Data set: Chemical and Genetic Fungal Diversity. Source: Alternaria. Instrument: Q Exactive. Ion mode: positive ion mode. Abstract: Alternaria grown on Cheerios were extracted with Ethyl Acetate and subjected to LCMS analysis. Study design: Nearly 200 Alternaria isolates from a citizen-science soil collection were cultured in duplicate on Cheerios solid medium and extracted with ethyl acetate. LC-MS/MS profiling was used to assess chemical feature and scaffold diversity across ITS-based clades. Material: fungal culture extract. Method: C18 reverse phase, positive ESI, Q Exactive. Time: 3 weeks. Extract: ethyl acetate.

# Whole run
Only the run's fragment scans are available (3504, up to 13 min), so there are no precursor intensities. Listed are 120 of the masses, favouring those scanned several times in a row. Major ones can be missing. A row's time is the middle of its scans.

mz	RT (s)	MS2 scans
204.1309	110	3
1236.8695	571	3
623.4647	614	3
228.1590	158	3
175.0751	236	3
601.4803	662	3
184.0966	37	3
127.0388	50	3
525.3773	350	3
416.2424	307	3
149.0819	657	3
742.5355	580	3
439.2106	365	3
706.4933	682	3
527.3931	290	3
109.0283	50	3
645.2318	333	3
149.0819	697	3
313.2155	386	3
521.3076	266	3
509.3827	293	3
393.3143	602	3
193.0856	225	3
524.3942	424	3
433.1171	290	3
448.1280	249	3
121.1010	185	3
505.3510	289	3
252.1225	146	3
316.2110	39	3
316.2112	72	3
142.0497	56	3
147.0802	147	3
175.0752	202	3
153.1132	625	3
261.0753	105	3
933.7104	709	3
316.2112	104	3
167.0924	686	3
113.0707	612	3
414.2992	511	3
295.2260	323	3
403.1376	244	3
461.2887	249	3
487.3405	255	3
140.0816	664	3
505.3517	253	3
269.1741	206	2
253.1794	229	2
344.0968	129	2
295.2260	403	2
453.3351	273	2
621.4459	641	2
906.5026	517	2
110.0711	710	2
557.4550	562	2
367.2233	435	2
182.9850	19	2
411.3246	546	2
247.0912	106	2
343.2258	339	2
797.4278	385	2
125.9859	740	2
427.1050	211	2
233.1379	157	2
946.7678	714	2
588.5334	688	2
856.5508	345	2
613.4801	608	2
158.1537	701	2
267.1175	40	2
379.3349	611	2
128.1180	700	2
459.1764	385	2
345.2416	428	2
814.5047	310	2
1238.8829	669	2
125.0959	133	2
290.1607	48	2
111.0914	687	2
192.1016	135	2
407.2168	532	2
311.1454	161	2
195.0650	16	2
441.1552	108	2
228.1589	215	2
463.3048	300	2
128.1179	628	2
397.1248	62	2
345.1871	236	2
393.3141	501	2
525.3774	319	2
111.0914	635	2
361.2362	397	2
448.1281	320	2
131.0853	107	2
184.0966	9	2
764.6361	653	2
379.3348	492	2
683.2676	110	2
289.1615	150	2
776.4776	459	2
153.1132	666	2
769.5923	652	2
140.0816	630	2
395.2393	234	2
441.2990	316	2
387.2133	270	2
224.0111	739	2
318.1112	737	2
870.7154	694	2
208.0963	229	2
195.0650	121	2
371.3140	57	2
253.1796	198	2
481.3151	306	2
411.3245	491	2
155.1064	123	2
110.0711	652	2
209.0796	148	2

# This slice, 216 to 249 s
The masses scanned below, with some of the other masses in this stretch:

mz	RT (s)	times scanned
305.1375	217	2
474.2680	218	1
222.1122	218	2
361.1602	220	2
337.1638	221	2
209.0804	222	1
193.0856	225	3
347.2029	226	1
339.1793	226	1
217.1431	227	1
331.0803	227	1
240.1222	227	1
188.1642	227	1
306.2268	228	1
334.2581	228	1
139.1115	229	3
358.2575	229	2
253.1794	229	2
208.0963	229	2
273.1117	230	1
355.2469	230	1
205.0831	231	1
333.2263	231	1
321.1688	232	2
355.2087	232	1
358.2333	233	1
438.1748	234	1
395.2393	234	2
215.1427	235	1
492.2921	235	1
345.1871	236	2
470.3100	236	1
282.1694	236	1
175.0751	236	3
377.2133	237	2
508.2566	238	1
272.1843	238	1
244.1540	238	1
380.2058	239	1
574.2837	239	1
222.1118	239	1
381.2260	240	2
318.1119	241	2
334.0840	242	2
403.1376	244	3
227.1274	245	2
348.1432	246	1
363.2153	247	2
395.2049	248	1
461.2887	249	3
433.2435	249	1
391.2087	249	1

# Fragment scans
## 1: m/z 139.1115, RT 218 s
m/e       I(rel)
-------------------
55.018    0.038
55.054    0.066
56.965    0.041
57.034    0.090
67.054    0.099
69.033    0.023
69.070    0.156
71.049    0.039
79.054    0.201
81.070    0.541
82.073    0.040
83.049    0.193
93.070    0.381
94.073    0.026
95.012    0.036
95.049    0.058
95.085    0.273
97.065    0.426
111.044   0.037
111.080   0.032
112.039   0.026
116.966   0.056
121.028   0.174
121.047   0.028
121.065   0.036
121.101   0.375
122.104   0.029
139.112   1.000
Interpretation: Ion formula C9H15O+; adduct and structure open.
Fragment ions: 55.018 = C3H3O+ (loss of C6H12); 55.054 = C4H7+ (loss of C5H8O); 57.034 = C3H5O+ (loss of C6H10); 67.054 = C5H7+ (loss of C4H8O); 69.033 = C4H5O+ (loss of C5H10); 69.070 = C5H9+ (loss of C4H6O); 71.049 = C4H7O+ (loss of C5H8); 79.054 = C6H7+ (loss of C3H8O); 81.070 = C6H9+ (loss of C3H6O); 83.049 = C5H7O+ (loss of C4H8); 93.070 = C7H9+ (loss of C2H6O); 95.049 = C6H7O+ (loss of C3H8); 95.085 = C7H11+ (loss of C2H4O); 97.065 = C6H9O+ (loss of C3H6); 111.080 = C7H11O+ (loss of C2H4); 139.112 = C9H15O+ precursor

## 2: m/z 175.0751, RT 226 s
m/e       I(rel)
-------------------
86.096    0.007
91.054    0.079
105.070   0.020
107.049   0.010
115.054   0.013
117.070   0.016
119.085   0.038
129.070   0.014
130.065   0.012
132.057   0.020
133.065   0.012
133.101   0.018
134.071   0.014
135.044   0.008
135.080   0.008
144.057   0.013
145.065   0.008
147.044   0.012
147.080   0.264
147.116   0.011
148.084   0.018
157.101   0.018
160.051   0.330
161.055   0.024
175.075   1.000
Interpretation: Ion formula C11H11O2+; adduct and structure open.
Fragment ions: 91.054 = C7H7+ (loss of C4H4O2); 105.070 = C8H9+ (loss of C3H2O2); 117.070 = C9H9+ (loss of C2H2O2); 119.085 = C9H11+ (loss of C2O2); 129.070 = C10H9+ (loss of CH2O2); 147.080 = C10H11O+ (loss of CO); 160.051 = C10H8O2+•; 175.075 = C11H11O2+ precursor

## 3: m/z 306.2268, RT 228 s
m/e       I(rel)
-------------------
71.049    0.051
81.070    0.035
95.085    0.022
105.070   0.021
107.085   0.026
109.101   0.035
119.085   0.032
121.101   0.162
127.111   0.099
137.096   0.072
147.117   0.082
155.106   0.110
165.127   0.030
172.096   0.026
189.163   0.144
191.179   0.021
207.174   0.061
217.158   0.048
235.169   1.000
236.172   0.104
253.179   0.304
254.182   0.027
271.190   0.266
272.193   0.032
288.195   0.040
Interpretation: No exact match. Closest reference: FA 13:1;O3 ([M+NH4]+ 278.1962), shifted by +28.0313 (+C2H4). (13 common, 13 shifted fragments) Formula C15H28O5, [M+NH4]+. Treat the relationship as a lead only.
Fragment ions: 81.070 = C6H9+; 95.085 = C7H11+; 105.070 = C8H9+; 107.085 = C8H11+; 109.101 = C8H13+; 119.085 = C9H11+; 137.096 = C9H13O+; 147.117 = C11H15+; 165.127 = C11H17O+; 189.163 = C14H21+; 207.174 = C14H23O+; 217.158 = C15H21O+; 235.169 = C15H23O2+; 253.179 = C15H25O3+ (loss of 2 H2O + NH3); 271.190 = C15H27O4+ (loss of H2O + NH3)

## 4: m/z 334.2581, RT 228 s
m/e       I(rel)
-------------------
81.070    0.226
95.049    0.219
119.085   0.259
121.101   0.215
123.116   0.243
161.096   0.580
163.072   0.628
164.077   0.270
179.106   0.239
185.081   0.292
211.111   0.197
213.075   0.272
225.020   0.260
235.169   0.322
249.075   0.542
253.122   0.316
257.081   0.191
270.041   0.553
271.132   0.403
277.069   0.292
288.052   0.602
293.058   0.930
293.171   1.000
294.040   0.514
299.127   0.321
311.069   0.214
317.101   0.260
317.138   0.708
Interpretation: Low-mass fragments fit 123.116 C9H15+, 119.085 C9H11+, 95.049 C6H7O+, 81.070 C6H9+.

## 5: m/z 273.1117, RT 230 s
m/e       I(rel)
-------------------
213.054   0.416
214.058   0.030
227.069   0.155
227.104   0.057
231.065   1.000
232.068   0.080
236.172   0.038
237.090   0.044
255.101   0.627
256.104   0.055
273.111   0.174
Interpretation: C16H17O4+; most likely C16H16O4 as [M+H]+. No structure assigned.
Candidates for C16H16O4 [M+H]+, with the chance of each: Penicixanthene E, CC1CC2C3=C(CC(O)CC3=O)Oc3cccc(c32)O1 (0.11); other (0.89)
Fragment ions: 213.054 = C13H9O3+ (loss of C3H8O); 231.065 = C13H11O4+ (loss of C3H6); 237.090 = C16H13O2+ (loss of 2 H2O); 255.101 = C16H15O3+ (loss of H2O); 273.111 = C16H17O4+ precursor

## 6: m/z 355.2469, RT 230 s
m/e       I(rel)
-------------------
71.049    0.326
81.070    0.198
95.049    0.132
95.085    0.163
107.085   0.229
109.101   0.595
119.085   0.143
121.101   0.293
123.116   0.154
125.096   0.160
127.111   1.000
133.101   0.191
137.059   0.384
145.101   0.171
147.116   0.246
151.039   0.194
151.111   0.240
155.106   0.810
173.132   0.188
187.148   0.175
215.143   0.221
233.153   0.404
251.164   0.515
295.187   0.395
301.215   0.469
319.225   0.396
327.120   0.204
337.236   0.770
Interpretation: C20H35O5+; most likely C20H34O5 as [M+H]+. No structure assigned.
Fragment ions: 71.049 = C4H7O+; 81.070 = C6H9+; 95.049 = C6H7O+; 95.085 = C7H11+; 107.085 = C8H11+; 109.101 = C8H13+; 119.085 = C9H11+; 123.116 = C9H15+; 125.096 = C8H13O+; 127.111 = C8H15O+; 133.101 = C10H13+; 137.059 = C8H9O2+; 145.101 = C11H13+; 147.116 = C11H15+; 151.039 = C8H7O3+; 151.111 = C10H15O+; 155.106 = C9H15O2+; 173.132 = C13H17+; 187.148 = C14H19+; 251.164 = C15H23O3+ (loss of C5H12O2); 301.215 = C20H29O2+ (loss of 3 H2O); 319.225 = C20H31O3+ (loss of 2 H2O); 337.236 = C20H33O4+ (loss of H2O)

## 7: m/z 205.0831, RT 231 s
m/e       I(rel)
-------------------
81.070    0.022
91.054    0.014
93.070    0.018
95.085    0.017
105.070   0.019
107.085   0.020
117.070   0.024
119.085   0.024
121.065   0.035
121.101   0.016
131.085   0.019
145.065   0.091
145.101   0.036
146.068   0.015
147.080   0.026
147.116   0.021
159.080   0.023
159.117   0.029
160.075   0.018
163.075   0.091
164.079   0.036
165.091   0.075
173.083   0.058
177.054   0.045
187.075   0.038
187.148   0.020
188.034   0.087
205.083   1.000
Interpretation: C10H14NaO3+; most likely C10H14O3 as [M+Na]+. No structure assigned. Another ion of the same compound would help confirm this.
Fragment ions: 81.070 = C6H9+ (loss of C4H5NaO3); 91.054 = C7H7+ (loss of C3H7NaO3); 93.070 = C7H9+ (loss of C3H5NaO3); 95.085 = C7H11+ (loss of C3H3NaO3); 105.070 = C8H9+ (loss of C2H5NaO3); 107.085 = C8H11+ (loss of C2H3NaO3); 117.070 = C9H9+; 119.085 = C9H11+ (loss of CH3NaO3); 121.065 = C8H9O+ (loss of C2H5NaO2); 131.085 = C10H11+; 145.065 = C10H9O+; 147.080 = C10H11O+; 163.075 = C10H11O2+; 165.091 = C10H13O2+ (loss of HNaO); 205.083 = C10H14NaO3+ precursor

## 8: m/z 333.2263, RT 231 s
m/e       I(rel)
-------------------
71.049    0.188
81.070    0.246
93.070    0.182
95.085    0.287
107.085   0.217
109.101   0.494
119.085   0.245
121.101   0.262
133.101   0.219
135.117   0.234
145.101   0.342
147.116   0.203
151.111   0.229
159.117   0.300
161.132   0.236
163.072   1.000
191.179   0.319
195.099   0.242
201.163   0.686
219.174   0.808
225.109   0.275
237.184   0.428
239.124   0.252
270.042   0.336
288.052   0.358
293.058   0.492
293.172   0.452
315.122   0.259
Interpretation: Low-mass fragments fit 161.132 C12H17+, 159.117 C12H15+, 151.111 C10H15O+, 147.116 C11H15+, 145.101 C11H13+, 135.117 C10H15+, 133.101 C10H13+, 119.085 C9H11+, 109.101 C8H13+, 107.085 C8H11+, 95.085 C7H11+, 93.070 C7H9+, 81.070 C6H9+, 71.049 C4H7O+.

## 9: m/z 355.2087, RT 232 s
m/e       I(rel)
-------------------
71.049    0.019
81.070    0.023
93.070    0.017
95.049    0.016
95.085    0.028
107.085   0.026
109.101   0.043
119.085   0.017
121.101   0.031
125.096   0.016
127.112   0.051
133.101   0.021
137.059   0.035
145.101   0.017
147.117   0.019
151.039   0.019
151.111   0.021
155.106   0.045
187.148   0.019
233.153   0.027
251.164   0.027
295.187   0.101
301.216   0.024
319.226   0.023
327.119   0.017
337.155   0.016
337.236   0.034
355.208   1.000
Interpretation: Neutral losses: C2H4O2 to 295.187. Low-mass fragments fit 155.106 C9H15O2+, 151.111 C10H15O+, 147.117 C11H15+, 145.101 C11H13+, 137.059 C8H9O2+, 133.101 C10H13+, 127.112 C8H15O+, 125.096 C8H13O+, 119.085 C9H11+, 109.101 C8H13+, 107.085 C8H11+, 95.085 C7H11+, 95.049 C6H7O+, 93.070 C7H9+, 81.070 C6H9+, 71.049 C4H7O+.

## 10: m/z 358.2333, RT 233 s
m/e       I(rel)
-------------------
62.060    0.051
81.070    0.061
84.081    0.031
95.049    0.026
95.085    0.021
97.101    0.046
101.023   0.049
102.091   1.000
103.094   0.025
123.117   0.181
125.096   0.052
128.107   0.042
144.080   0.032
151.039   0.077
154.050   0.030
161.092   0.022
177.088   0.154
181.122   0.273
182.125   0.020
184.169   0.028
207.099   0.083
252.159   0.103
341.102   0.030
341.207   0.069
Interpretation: C17H32N3O5+; most likely C17H28N2O5 as [M+NH4]+. No structure assigned.
Fragment ions: 62.060 = C2H8NO+; 81.070 = C6H9+; 97.101 = C7H13+; 101.023 = C4H5O3+; 102.091 = C5H12NO+; 123.117 = C9H15+; 125.096 = C8H13O+; 128.107 = C7H14NO+; 151.039 = C8H7O3+; 181.122 = C11H17O2+ (loss of C6H15N3O3); 252.159 = C14H22NO3+ (loss of C3H10N2O2); 341.207 = C17H29N2O5+ (loss of NH3)

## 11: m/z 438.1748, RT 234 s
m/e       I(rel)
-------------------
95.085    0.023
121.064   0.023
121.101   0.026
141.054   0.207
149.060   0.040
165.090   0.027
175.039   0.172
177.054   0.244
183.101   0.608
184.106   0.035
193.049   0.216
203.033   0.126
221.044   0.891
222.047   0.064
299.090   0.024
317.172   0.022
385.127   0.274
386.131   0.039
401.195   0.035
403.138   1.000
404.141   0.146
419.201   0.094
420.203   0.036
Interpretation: C21H28NO9+; most likely C21H24O9 as [M+NH4]+. No structure assigned.
Fragment ions: 141.054 = C7H9O3+; 149.060 = C9H9O2+; 175.039 = C10H7O3+; 177.054 = C10H9O3+; 183.101 = C10H15O3+; 193.049 = C10H9O4+; 203.033 = C11H7O4+; 221.044 = C11H9O5+; 385.127 = C21H21O7+ (loss of 2 H2O + NH3); 403.138 = C21H23O8+ (loss of H2O + NH3)

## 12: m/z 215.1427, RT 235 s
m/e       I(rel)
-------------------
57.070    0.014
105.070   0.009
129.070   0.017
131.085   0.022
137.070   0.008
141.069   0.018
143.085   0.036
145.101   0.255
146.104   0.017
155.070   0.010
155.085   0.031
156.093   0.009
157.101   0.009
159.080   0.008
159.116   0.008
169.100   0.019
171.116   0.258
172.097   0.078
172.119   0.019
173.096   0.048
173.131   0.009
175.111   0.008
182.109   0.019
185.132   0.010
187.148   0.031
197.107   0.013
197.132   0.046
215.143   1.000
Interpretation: Tentatively C=C1C(=O)OC2CC3(C)CCCC(=C)C3CC12 (C15H20O2, [M+H-H2O]+).
Candidates for C15H20O2 [M+H-H2O]+, with the chance of each: C=C1C(=O)OC2CC3(C)CCCC(=C)C3CC12 (0.51); other (0.49)
Fragment ions: 57.070 = C4H9+ (loss of C11H10O); 129.070 = C10H9+ (loss of C5H10O); 131.085 = C10H11+ (loss of C5H8O); 141.069 = C11H9+ (loss of C4H10O); 143.085 = C11H11+ (loss of C4H8O); 145.101 = C11H13+ (loss of C4H6O); 155.085 = C12H11+ (loss of C3H8O); 169.100 = C13H13+ (loss of C2H6O); 171.116 = C13H15+ (loss of C2H4O); 173.096 = C12H13O+ (loss of C3H6); 187.148 = C14H19+ (loss of CO); 197.132 = C15H17+ (loss of H2O); 215.143 = C15H19O+ precursor

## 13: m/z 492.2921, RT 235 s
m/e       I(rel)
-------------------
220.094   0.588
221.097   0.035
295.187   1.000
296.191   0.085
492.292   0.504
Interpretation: Ion formula probably C25H43NNaO7+.
Fragment ions: 220.094 = C10H15NNaO3+; 295.187 = C15H28NaO4+ (loss of C10H15NO3); 492.292 = C25H43NNaO7+ precursor

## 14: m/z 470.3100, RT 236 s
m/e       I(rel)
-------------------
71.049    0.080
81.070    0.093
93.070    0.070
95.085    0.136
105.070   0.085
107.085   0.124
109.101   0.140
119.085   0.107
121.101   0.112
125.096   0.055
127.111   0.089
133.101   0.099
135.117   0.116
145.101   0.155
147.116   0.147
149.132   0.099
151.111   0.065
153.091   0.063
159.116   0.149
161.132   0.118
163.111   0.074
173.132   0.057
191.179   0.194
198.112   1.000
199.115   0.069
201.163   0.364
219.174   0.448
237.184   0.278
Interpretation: Ion formula C25H44NO7+; adduct and structure open.
Fragment ions: 71.049 = C4H7O+; 81.070 = C6H9+; 93.070 = C7H9+; 95.085 = C7H11+; 105.070 = C8H9+; 107.085 = C8H11+; 109.101 = C8H13+; 119.085 = C9H11+; 125.096 = C8H13O+; 127.111 = C8H15O+; 133.101 = C10H13+; 135.117 = C10H15+; 145.101 = C11H13+; 147.116 = C11H15+; 149.132 = C11H17+; 151.111 = C10H15O+; 153.091 = C9H13O2+; 159.116 = C12H15+; 161.132 = C12H17+; 163.111 = C11H15O+; 173.132 = C13H17+; 191.179 = C14H23+; 198.112 = C10H16NO3+; 201.163 = C15H21+; 219.174 = C15H23O+; 237.184 = C15H25O2+

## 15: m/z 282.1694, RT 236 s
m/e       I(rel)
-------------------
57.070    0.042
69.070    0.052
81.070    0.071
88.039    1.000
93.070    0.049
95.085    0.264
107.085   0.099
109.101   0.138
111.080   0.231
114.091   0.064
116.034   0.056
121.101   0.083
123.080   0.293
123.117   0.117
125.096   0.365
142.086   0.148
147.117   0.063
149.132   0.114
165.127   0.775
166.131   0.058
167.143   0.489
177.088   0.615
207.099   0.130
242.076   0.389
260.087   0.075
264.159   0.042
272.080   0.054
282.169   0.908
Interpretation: Ion formula probably C15H24NO4+.
Fragment ions: 57.070 = C4H9+; 69.070 = C5H9+; 81.070 = C6H9+; 88.039 = C3H6NO2+ (loss of C12H18O2); 93.070 = C7H9+ (loss of C8H15NO4); 95.085 = C7H11+ (loss of C8H13NO4); 107.085 = C8H11+ (loss of C7H13NO4); 109.101 = C8H13+ (loss of C7H11NO4); 111.080 = C7H11O+ (loss of C8H13NO3); 114.091 = C6H12NO+ (loss of C9H12O3); 116.034 = C4H6NO3+ (loss of C11H18O); 123.080 = C8H11O+ (loss of C7H13NO3); 123.117 = C9H15+ (loss of C6H9NO4); 125.096 = C8H13O+ (loss of C7H11NO3); 142.086 = C7H12NO2+ (loss of C8H12O2); 147.117 = C11H15+ (loss of C4H9NO4); 149.132 = C11H17+ (loss of C4H7NO4); 165.127 = C11H17O+ (loss of C4H7NO3); 167.143 = C11H19O+ (loss of C4H5NO3); 264.159 = C15H22NO3+ (loss of H2O); 282.169 = C15H24NO4+ precursor

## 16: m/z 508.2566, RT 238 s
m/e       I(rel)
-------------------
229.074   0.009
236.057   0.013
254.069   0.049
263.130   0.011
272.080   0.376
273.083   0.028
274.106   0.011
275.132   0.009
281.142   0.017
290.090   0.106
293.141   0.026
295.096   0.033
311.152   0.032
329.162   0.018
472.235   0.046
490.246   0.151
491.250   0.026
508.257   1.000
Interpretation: Neutral losses: H2O to 490.246, 2 H2O to 472.235.

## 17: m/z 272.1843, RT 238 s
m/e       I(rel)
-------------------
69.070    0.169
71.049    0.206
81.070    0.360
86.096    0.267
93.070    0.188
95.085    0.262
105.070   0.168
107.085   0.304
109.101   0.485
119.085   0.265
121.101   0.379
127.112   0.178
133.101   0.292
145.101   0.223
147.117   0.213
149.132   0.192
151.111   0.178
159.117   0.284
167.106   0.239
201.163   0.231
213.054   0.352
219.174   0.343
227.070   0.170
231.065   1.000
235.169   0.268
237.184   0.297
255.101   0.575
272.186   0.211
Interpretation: Low-mass fragments fit 151.111 C10H15O+, 149.132 C11H17+, 127.112 C8H15O+, 109.101 C8H13+, 107.085 C8H11+, 95.085 C7H11+, 93.070 C7H9+, 86.096 C5H12N+, 81.070 C6H9+, 71.049 C4H7O+, 69.070 C5H9+. Possible markers: 86.096 (leucine or isoleucine immonium).

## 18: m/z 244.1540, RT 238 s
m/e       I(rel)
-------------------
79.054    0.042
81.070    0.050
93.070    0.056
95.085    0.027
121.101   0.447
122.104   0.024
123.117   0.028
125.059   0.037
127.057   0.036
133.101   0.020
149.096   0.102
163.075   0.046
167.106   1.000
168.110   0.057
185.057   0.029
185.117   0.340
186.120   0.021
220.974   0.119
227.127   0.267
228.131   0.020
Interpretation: C12H22NO4+; most likely C12H18O4 as [M+NH4]+. No structure assigned.
Fragment ions: 79.054 = C6H7+ (loss of C6H15NO4); 81.070 = C6H9+ (loss of C6H13NO4); 93.070 = C7H9+ (loss of C5H13NO4); 149.096 = C10H13O+; 163.075 = C10H11O2+; 167.106 = C10H15O2+ (loss of C2H7NO2); 185.117 = C10H17O3+ (loss of C2H5NO); 227.127 = C12H19O4+ (loss of NH3)

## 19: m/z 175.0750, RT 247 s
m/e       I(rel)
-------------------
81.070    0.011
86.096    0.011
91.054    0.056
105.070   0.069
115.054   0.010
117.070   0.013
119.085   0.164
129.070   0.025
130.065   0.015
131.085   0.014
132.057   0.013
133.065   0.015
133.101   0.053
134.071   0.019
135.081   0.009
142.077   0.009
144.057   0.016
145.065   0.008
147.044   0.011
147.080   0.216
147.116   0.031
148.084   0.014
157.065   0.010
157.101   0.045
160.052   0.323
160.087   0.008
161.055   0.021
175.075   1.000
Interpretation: Ion formula C11H11O2+; adduct and structure open.
Fragment ions: 91.054 = C7H7+ (loss of C4H4O2); 105.070 = C8H9+ (loss of C3H2O2); 117.070 = C9H9+ (loss of C2H2O2); 119.085 = C9H11+ (loss of C2O2); 129.070 = C10H9+ (loss of CH2O2); 131.085 = C10H11+ (loss of CO2); 133.065 = C9H9O+ (loss of C2H2O); 147.080 = C10H11O+ (loss of CO); 160.052 = C10H8O2+•; 175.075 = C11H11O2+ precursor

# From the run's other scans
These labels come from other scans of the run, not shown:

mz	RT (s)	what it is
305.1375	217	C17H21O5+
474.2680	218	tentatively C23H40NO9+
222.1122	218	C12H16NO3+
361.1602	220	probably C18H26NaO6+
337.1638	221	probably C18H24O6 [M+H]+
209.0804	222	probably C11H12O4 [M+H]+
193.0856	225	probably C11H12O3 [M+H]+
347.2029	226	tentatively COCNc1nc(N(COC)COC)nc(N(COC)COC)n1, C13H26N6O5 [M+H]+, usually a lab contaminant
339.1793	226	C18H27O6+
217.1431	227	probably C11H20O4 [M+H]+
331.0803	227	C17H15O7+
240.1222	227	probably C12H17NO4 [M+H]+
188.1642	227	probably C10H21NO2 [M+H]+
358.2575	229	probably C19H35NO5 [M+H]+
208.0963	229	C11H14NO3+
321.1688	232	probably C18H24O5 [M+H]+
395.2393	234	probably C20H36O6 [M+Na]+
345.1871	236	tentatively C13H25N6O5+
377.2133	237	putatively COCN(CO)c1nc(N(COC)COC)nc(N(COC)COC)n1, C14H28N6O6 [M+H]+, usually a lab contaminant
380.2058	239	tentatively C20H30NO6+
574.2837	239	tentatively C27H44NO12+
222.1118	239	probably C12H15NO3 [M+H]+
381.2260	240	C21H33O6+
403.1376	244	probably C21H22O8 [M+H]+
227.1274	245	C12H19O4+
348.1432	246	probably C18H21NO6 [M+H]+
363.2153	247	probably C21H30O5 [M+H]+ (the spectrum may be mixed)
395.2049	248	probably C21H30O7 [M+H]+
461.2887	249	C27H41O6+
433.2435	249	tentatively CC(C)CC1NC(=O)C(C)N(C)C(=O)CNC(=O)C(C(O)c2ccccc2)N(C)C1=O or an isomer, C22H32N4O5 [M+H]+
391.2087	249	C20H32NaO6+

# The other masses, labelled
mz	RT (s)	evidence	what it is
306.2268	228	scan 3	probably C15H28O5 [M+NH4]+
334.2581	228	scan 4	unassigned
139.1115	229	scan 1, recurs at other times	C9H15O+ (perhaps background, or a peak's tail)
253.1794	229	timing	probably [M+H-2H2O]+ of the molecule that gives 306.2268 (C15H28O5)
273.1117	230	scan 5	probably C16H16O4 [M+H]+
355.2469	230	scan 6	probably C20H34O5 [M+H]+
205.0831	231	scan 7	probably C10H14O3 [M+Na]+
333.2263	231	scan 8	unassigned
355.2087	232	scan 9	unassigned
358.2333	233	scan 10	probably C17H28N2O5 [M+NH4]+
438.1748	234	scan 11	probably C21H24O9 [M+NH4]+
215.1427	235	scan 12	tentatively C=C1C(=O)OC2CC3(C)CCCC(=C)C3CC12, C15H20O2 [M+H-H2O]+
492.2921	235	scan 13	tentatively C25H43NNaO7+
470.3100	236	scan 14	C25H44NO7+
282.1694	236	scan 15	tentatively C15H24NO4+
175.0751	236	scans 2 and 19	C11H11O2+
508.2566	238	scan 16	unassigned
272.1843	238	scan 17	unassigned
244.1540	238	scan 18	probably C12H18O4 [M+NH4]+
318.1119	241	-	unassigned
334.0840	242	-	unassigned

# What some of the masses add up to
- At 228 s, 2 masses probably come from one molecule, C15H28O5: 306.2268 [M+NH4]+ and 253.1794 [M+H-2H2O]+.